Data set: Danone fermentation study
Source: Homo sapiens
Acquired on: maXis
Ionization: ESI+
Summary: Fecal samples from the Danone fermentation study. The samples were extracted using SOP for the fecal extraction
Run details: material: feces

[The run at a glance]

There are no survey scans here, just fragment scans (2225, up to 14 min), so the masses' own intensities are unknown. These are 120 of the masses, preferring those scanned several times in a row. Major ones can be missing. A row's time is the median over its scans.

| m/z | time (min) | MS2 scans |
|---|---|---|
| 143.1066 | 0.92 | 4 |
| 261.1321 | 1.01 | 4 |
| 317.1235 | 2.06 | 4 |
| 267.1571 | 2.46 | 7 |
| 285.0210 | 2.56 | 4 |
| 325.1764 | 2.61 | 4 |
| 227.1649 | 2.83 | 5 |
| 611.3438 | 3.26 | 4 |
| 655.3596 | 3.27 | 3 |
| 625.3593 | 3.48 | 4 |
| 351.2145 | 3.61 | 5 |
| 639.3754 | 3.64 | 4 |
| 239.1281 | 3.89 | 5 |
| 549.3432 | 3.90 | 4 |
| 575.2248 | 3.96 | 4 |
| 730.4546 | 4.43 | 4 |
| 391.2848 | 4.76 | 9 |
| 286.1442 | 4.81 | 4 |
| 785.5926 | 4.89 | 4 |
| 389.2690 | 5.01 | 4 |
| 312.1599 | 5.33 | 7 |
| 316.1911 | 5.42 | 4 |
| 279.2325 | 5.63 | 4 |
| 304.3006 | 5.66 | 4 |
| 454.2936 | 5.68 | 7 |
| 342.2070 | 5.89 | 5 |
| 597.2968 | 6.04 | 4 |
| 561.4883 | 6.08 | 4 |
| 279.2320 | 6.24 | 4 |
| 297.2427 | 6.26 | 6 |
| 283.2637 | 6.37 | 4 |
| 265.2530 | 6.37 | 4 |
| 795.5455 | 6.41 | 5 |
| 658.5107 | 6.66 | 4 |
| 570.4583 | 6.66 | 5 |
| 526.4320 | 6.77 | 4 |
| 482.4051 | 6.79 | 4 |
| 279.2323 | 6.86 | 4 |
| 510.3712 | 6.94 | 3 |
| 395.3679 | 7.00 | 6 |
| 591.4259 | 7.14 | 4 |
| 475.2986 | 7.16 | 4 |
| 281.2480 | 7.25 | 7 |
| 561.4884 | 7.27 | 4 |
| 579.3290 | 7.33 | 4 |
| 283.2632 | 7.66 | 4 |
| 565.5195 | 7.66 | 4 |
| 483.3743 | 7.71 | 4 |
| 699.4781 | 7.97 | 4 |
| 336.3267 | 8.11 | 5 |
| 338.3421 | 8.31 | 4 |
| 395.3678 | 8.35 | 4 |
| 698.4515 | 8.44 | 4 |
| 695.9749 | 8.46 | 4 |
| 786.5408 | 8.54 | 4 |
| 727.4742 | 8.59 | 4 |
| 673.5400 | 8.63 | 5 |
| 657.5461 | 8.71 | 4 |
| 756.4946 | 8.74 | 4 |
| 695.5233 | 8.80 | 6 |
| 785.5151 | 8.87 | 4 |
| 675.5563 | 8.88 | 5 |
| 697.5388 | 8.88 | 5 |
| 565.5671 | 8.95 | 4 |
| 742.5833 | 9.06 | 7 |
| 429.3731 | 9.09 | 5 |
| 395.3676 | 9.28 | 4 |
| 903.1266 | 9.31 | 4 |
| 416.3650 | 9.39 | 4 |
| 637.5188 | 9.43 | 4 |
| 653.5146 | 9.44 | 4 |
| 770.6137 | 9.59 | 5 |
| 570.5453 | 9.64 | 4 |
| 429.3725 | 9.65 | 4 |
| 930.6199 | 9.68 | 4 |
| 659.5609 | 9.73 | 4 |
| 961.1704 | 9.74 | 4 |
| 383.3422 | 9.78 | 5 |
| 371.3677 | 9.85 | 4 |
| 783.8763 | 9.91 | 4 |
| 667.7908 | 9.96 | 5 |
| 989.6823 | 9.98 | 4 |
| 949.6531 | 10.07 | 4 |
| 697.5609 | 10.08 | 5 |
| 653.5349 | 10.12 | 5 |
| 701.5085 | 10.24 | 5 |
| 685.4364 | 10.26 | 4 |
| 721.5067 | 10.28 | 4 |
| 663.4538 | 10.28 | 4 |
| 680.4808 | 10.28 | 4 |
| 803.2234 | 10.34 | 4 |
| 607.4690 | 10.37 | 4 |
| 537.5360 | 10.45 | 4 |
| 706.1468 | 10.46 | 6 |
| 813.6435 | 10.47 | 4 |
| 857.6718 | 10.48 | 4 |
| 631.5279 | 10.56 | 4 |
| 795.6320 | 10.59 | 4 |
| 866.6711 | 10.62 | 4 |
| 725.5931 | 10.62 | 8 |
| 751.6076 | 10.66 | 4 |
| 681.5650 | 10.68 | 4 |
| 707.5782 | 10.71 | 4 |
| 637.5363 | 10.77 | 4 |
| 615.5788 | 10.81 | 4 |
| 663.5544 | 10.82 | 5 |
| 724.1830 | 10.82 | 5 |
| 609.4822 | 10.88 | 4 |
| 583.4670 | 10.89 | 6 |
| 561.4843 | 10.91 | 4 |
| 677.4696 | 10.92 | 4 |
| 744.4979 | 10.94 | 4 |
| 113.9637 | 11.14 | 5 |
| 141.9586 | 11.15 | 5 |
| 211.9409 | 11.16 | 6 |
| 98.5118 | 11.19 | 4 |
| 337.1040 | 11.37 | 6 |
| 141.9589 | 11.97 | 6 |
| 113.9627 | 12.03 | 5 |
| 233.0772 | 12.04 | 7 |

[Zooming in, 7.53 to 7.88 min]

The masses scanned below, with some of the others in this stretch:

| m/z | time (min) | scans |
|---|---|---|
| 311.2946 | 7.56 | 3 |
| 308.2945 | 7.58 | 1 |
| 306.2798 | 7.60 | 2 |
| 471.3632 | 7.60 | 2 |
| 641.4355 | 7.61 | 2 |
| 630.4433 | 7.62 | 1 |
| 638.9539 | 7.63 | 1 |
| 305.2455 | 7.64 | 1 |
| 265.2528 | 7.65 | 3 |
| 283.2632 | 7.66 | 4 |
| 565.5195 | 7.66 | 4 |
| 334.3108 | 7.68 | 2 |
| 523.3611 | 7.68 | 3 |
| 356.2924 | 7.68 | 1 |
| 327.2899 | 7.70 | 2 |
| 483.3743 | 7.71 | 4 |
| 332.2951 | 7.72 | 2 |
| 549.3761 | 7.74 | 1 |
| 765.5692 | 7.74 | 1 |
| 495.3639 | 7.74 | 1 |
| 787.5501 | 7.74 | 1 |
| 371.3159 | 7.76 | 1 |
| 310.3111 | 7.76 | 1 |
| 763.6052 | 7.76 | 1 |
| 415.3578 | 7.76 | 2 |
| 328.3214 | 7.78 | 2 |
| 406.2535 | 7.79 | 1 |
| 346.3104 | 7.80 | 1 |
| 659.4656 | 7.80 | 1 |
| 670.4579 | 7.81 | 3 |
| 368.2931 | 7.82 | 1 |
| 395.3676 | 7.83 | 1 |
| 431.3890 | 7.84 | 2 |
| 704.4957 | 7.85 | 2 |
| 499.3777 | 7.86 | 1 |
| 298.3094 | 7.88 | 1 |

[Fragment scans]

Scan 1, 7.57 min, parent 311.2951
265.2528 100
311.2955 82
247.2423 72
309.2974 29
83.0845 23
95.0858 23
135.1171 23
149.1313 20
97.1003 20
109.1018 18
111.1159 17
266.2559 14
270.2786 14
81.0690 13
Tentatively the lipid FA 18:1 ethyl ester (C20H38O2, [M+H]+). This scan alone may not settle the call.
Peaks:
- 81.0690: C6H9+
- 95.0858: C7H11+
- 97.1003: C7H13+
- 109.1018: C8H13+
- 135.1171: C10H15+
- 247.2423: C18H31+
- 265.2528: C18H33O+ loss of C2H6O
- 311.2955: C20H39O2+ precursor

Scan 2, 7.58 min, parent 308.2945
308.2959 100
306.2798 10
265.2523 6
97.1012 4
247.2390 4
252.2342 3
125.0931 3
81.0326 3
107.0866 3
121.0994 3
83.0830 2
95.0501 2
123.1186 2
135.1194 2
Best ion formula, uncertain: C20H38NO+.

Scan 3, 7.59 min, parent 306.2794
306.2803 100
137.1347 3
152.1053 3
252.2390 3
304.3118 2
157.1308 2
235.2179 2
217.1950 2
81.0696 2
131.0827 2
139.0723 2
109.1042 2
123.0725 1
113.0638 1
Best ion formula, uncertain: C20H36NO+.

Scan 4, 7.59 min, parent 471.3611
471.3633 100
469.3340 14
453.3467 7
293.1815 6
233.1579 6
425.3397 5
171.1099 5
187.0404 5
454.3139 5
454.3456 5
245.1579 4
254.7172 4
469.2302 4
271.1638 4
No confident match or formula.

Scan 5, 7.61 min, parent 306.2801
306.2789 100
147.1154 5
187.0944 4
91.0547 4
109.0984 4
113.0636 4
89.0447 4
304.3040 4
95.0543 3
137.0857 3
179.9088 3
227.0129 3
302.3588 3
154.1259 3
Best ion formula, uncertain: C20H36NO+. This scan alone may not settle the call.

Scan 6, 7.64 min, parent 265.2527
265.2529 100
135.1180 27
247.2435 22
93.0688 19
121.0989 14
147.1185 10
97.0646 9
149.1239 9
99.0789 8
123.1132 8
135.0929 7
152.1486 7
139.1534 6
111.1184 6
C18H33O+; most likely C18H32O as [M+H]+. No structure assigned.

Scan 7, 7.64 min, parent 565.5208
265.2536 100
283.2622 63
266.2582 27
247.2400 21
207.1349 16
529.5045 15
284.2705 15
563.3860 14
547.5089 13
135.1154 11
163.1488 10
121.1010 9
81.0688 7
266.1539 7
Composition C36H69O4+; not identified further.

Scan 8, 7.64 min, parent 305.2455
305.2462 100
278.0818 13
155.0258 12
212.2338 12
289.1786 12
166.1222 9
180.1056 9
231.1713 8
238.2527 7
Composition C18H34NaO2+; not identified further. Another ion of the same compound would help confirm this.

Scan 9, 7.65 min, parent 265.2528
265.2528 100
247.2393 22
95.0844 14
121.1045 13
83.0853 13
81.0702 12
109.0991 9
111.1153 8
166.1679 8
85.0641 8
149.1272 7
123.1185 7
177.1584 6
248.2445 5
Composition C18H33O+; not identified further.

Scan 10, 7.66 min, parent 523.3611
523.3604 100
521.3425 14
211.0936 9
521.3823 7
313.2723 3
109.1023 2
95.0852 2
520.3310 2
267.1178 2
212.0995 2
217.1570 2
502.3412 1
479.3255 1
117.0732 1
Best ion formula, uncertain: C28H52NaO7+.

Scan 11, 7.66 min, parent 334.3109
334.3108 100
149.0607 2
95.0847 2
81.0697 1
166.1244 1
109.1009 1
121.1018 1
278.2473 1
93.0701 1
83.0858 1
Composition C22H40NO+; not identified further.
Peaks:
- 81.0697: C6H9+
- 83.0858: C6H11+
- 93.0701: C7H9+
- 95.0847: C7H11+
- 109.1009: C8H13+
- 121.1018: C9H13+
- 278.2473: C18H32NO+ loss of C4H8
- 334.3108: C22H40NO+ precursor

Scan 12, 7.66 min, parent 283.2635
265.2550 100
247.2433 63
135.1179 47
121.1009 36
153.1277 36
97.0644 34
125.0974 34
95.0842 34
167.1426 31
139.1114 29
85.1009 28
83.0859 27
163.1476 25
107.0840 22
Composition C18H35O2+; not identified further.
Peaks:
- 83.0859: C6H11+
- 85.1009: C6H13+
- 97.0644: C6H9O+
- 121.1009: C9H13+
- 135.1179: C10H15+
- 139.1114: C9H15O+
- 153.1277: C10H17O+
- 167.1426: C11H19O+
- 247.2433: C18H31+ loss of 2 H2O

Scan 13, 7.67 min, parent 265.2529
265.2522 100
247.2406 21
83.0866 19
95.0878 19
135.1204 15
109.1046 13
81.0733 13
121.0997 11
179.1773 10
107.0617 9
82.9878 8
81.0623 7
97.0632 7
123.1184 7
Composition C18H33O+; not identified further.

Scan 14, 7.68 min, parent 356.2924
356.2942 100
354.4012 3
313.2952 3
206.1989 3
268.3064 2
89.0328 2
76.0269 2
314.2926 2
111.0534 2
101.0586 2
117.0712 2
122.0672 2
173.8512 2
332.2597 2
Best ion formula, uncertain: C22H39NNaO+. Another ion of the same compound would help confirm this.

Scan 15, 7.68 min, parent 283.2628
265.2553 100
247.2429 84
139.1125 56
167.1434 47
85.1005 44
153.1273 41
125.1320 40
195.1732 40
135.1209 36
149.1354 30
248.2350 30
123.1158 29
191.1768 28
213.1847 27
Composition C18H35O2+; not identified further.

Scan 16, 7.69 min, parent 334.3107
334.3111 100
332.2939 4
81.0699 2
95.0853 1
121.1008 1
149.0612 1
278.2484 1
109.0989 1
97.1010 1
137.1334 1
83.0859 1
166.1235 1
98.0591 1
Best ion formula, uncertain: C22H40NO+.
Peaks:
- 81.0699: C6H9+
- 83.0859: C6H11+
- 95.0853: C7H11+
- 97.1010: C7H13+
- 121.1008: C9H13+
- 137.1334: C10H17+
- 166.1235: C10H16NO+
- 278.2484: C18H32NO+ loss of C4H8
- 334.3111: C22H40NO+ precursor

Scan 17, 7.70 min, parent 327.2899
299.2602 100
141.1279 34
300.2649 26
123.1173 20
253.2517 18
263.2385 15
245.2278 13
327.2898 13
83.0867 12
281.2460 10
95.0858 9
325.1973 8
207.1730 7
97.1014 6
Best ion formula, uncertain: C20H39O3+. This scan alone may not settle the call.

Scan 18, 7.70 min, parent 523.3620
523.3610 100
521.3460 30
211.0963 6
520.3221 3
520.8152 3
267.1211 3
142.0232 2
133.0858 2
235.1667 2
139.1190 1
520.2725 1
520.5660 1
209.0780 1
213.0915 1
Best ion formula, uncertain: C30H51O7+. This scan alone may not settle the call.

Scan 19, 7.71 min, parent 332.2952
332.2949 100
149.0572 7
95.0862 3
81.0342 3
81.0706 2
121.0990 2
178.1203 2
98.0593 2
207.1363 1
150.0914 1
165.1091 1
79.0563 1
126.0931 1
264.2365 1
Best ion formula, uncertain: C22H38NO+.

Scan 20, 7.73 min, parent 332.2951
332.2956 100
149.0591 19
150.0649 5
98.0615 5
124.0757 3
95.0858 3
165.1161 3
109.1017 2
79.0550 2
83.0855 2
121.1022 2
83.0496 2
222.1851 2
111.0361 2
Low-mass fragments fit 124.0757 C7H10NO+, 109.1017 C8H13+, 95.0858 C7H11+, 83.0855 C6H11+, 83.0496 C5H7O+.

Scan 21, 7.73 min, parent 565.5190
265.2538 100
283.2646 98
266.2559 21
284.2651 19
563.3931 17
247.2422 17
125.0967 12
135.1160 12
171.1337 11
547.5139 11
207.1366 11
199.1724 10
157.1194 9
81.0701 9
Composition C36H69O4+; not identified further.

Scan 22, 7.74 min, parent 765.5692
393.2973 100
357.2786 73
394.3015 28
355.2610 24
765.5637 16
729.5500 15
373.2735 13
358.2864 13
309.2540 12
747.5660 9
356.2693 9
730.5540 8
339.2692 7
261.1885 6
Composition C48H77O7+; not identified further. This scan alone may not settle the call.

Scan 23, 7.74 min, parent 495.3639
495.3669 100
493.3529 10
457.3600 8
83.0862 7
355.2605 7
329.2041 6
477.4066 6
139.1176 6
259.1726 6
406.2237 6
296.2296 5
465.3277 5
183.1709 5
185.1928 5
Best ion formula, uncertain: C27H52NaO6+. Another ion of the same compound would help confirm this.

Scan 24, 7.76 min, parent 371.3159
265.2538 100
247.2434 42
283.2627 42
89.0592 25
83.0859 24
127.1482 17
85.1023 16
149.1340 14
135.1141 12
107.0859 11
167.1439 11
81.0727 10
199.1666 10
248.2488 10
Best ion formula, uncertain: C22H43O4+. This scan alone may not settle the call.
Peaks:
- 83.0859: C6H11+
- 107.0859: C8H11+
- 127.1482: C9H19+
- 167.1439: C11H19O+
- 265.2538: C18H33O+
- 283.2627: C18H35O2+ loss of C4H8O2

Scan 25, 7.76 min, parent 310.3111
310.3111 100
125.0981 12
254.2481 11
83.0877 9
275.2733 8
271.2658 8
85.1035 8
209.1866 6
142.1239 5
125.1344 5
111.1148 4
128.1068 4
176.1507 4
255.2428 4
Composition C20H40NO+; not identified further. This scan alone may not settle the call.

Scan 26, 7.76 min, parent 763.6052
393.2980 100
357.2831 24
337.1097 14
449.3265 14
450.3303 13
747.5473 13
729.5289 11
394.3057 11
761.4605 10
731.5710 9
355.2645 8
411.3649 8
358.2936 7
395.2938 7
Composition C44H84NaO8+; not identified further. This scan alone may not settle the call.
Peaks:
- 355.2645: C24H35O2+
- 393.2980: C22H42NaO4+

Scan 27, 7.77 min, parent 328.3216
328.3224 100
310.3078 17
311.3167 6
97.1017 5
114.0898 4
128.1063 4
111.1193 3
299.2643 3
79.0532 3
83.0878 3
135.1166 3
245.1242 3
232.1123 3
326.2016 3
Composition C20H42NO2+; not identified further.

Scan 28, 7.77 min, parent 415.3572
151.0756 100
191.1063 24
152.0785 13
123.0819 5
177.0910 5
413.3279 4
Best ion formula, uncertain: C28H47O2+. This scan alone may not settle the call.
Peaks:
- 151.0756: C9H11O2+
- 177.0910: C11H13O2+
- 191.1063: C12H15O2+
Ranked candidates for C28H46O2 [M+H]+:
- CC(C)=CCCC(C)CCCC(C)CCCC1(C)CCc2cc(O)c(C)c(C)c2O1, p=0.05
- CC(C)=CCCC(C)CCCC(C)CCCC1(C)CCc2c(C)c(O)cc(C)c2O1, p=0.03
- CC(=CCCC1(C)CCc2cc(O)c(C)c(C)c2O1)CCCC(C)CCCC(C)C, p=0.03
- CC(=CCCC(C)CCCC1(C)CCc2c(C)c(O)cc(C)c2O1)CCCC(C)C, p=0.03
- CC(=CCCC(C)CCCC1(C)CCc2cc(O)c(C)c(C)c2O1)CCCC(C)C, p=0.03
- none of these, p=0.83

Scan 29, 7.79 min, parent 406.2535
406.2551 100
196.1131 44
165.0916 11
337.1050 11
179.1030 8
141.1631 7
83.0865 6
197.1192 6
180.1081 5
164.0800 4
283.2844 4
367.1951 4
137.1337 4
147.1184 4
Tentatively diAMS, CC(C)(c1ccccc1)c1ccc(Nc2ccc(C(C)(C)c3ccccc3)cc2)cc1 or a related isomer (C30H31N, [M+H]+).
Peaks:
- 83.0865: C6H11+
- 141.1631: C10H21+
- 196.1131: C14H14N+
- 406.2551: C30H32N+ precursor
Ranked candidates for C30H31N [M+H]+:
- diAMS, CC(C)(c1ccccc1)c1ccc(Nc2ccc(C(C)(C)c3ccccc3)cc2)cc1, p=0.43
- none of these, p=0.57

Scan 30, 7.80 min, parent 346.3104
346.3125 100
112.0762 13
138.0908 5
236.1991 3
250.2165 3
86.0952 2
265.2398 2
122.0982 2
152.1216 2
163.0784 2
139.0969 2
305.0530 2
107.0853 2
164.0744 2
Composition C23H40NO+; not identified further.

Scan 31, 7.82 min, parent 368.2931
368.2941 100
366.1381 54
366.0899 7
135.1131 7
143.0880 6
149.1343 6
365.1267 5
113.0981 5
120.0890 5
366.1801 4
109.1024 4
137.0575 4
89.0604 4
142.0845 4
Composition C23H39NNaO+; not identified further. Another ion of the same compound would help confirm this.

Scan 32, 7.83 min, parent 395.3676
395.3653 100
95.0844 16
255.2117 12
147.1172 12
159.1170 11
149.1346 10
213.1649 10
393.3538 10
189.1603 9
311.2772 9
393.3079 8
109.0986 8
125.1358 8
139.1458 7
Low-mass fragments fit 159.1170 C12H15+, 147.1172 C11H15+.

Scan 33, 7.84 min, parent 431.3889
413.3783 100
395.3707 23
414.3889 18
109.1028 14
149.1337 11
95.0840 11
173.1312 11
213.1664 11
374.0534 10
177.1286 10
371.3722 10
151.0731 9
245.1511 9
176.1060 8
Best ion formula, uncertain: C29H51O2+.

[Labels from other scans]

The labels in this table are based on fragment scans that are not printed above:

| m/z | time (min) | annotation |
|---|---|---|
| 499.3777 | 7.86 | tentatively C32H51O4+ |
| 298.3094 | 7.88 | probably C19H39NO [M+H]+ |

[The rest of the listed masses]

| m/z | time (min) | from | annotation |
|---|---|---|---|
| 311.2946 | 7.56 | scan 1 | tentatively FA 18:1 ethyl ester, C20H38O2 [M+H]+ |
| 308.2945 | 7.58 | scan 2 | tentatively C20H38NO+ |
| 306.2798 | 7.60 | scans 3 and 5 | tentatively C20H36NO+ |
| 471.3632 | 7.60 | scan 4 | unlabelled |
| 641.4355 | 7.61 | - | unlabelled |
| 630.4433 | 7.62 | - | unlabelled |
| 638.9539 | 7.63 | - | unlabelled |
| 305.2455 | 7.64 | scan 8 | probably C18H34NaO2+ |
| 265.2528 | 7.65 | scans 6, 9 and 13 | probably C18H32O [M+H]+ |
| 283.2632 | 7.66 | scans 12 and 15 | C18H35O2+ |
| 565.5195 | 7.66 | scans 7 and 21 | probably C36H69O4+ |
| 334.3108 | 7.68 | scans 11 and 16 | C22H40NO+ |
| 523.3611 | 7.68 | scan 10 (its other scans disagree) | tentatively C28H52NaO7+ |
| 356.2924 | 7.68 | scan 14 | tentatively C22H39NNaO+ |
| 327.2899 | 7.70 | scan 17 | tentatively C20H39O3+ |
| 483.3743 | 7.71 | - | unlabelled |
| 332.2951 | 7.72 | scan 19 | tentatively C22H38NO+ |
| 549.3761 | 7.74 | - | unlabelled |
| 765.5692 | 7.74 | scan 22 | probably C48H77O7+ |
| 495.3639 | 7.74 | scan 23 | tentatively C27H52NaO6+ |
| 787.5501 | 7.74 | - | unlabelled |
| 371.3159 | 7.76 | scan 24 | tentatively C22H43O4+ |
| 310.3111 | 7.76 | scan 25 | probably C20H40NO+ |
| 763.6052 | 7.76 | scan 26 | probably C44H84NaO8+ |
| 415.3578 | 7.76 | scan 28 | tentatively C28H47O2+ |
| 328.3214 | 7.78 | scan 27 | probably C20H42NO2+ |
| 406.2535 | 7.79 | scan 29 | tentatively diAMS or an isomer, C30H31N [M+H]+, usually a lab contaminant |
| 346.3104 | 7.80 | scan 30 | probably C23H40NO+ |
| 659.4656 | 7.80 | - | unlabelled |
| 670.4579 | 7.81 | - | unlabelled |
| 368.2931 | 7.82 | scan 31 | probably C23H39NNaO+ |
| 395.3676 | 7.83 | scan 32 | unlabelled |
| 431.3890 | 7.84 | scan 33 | tentatively C29H51O2+ |
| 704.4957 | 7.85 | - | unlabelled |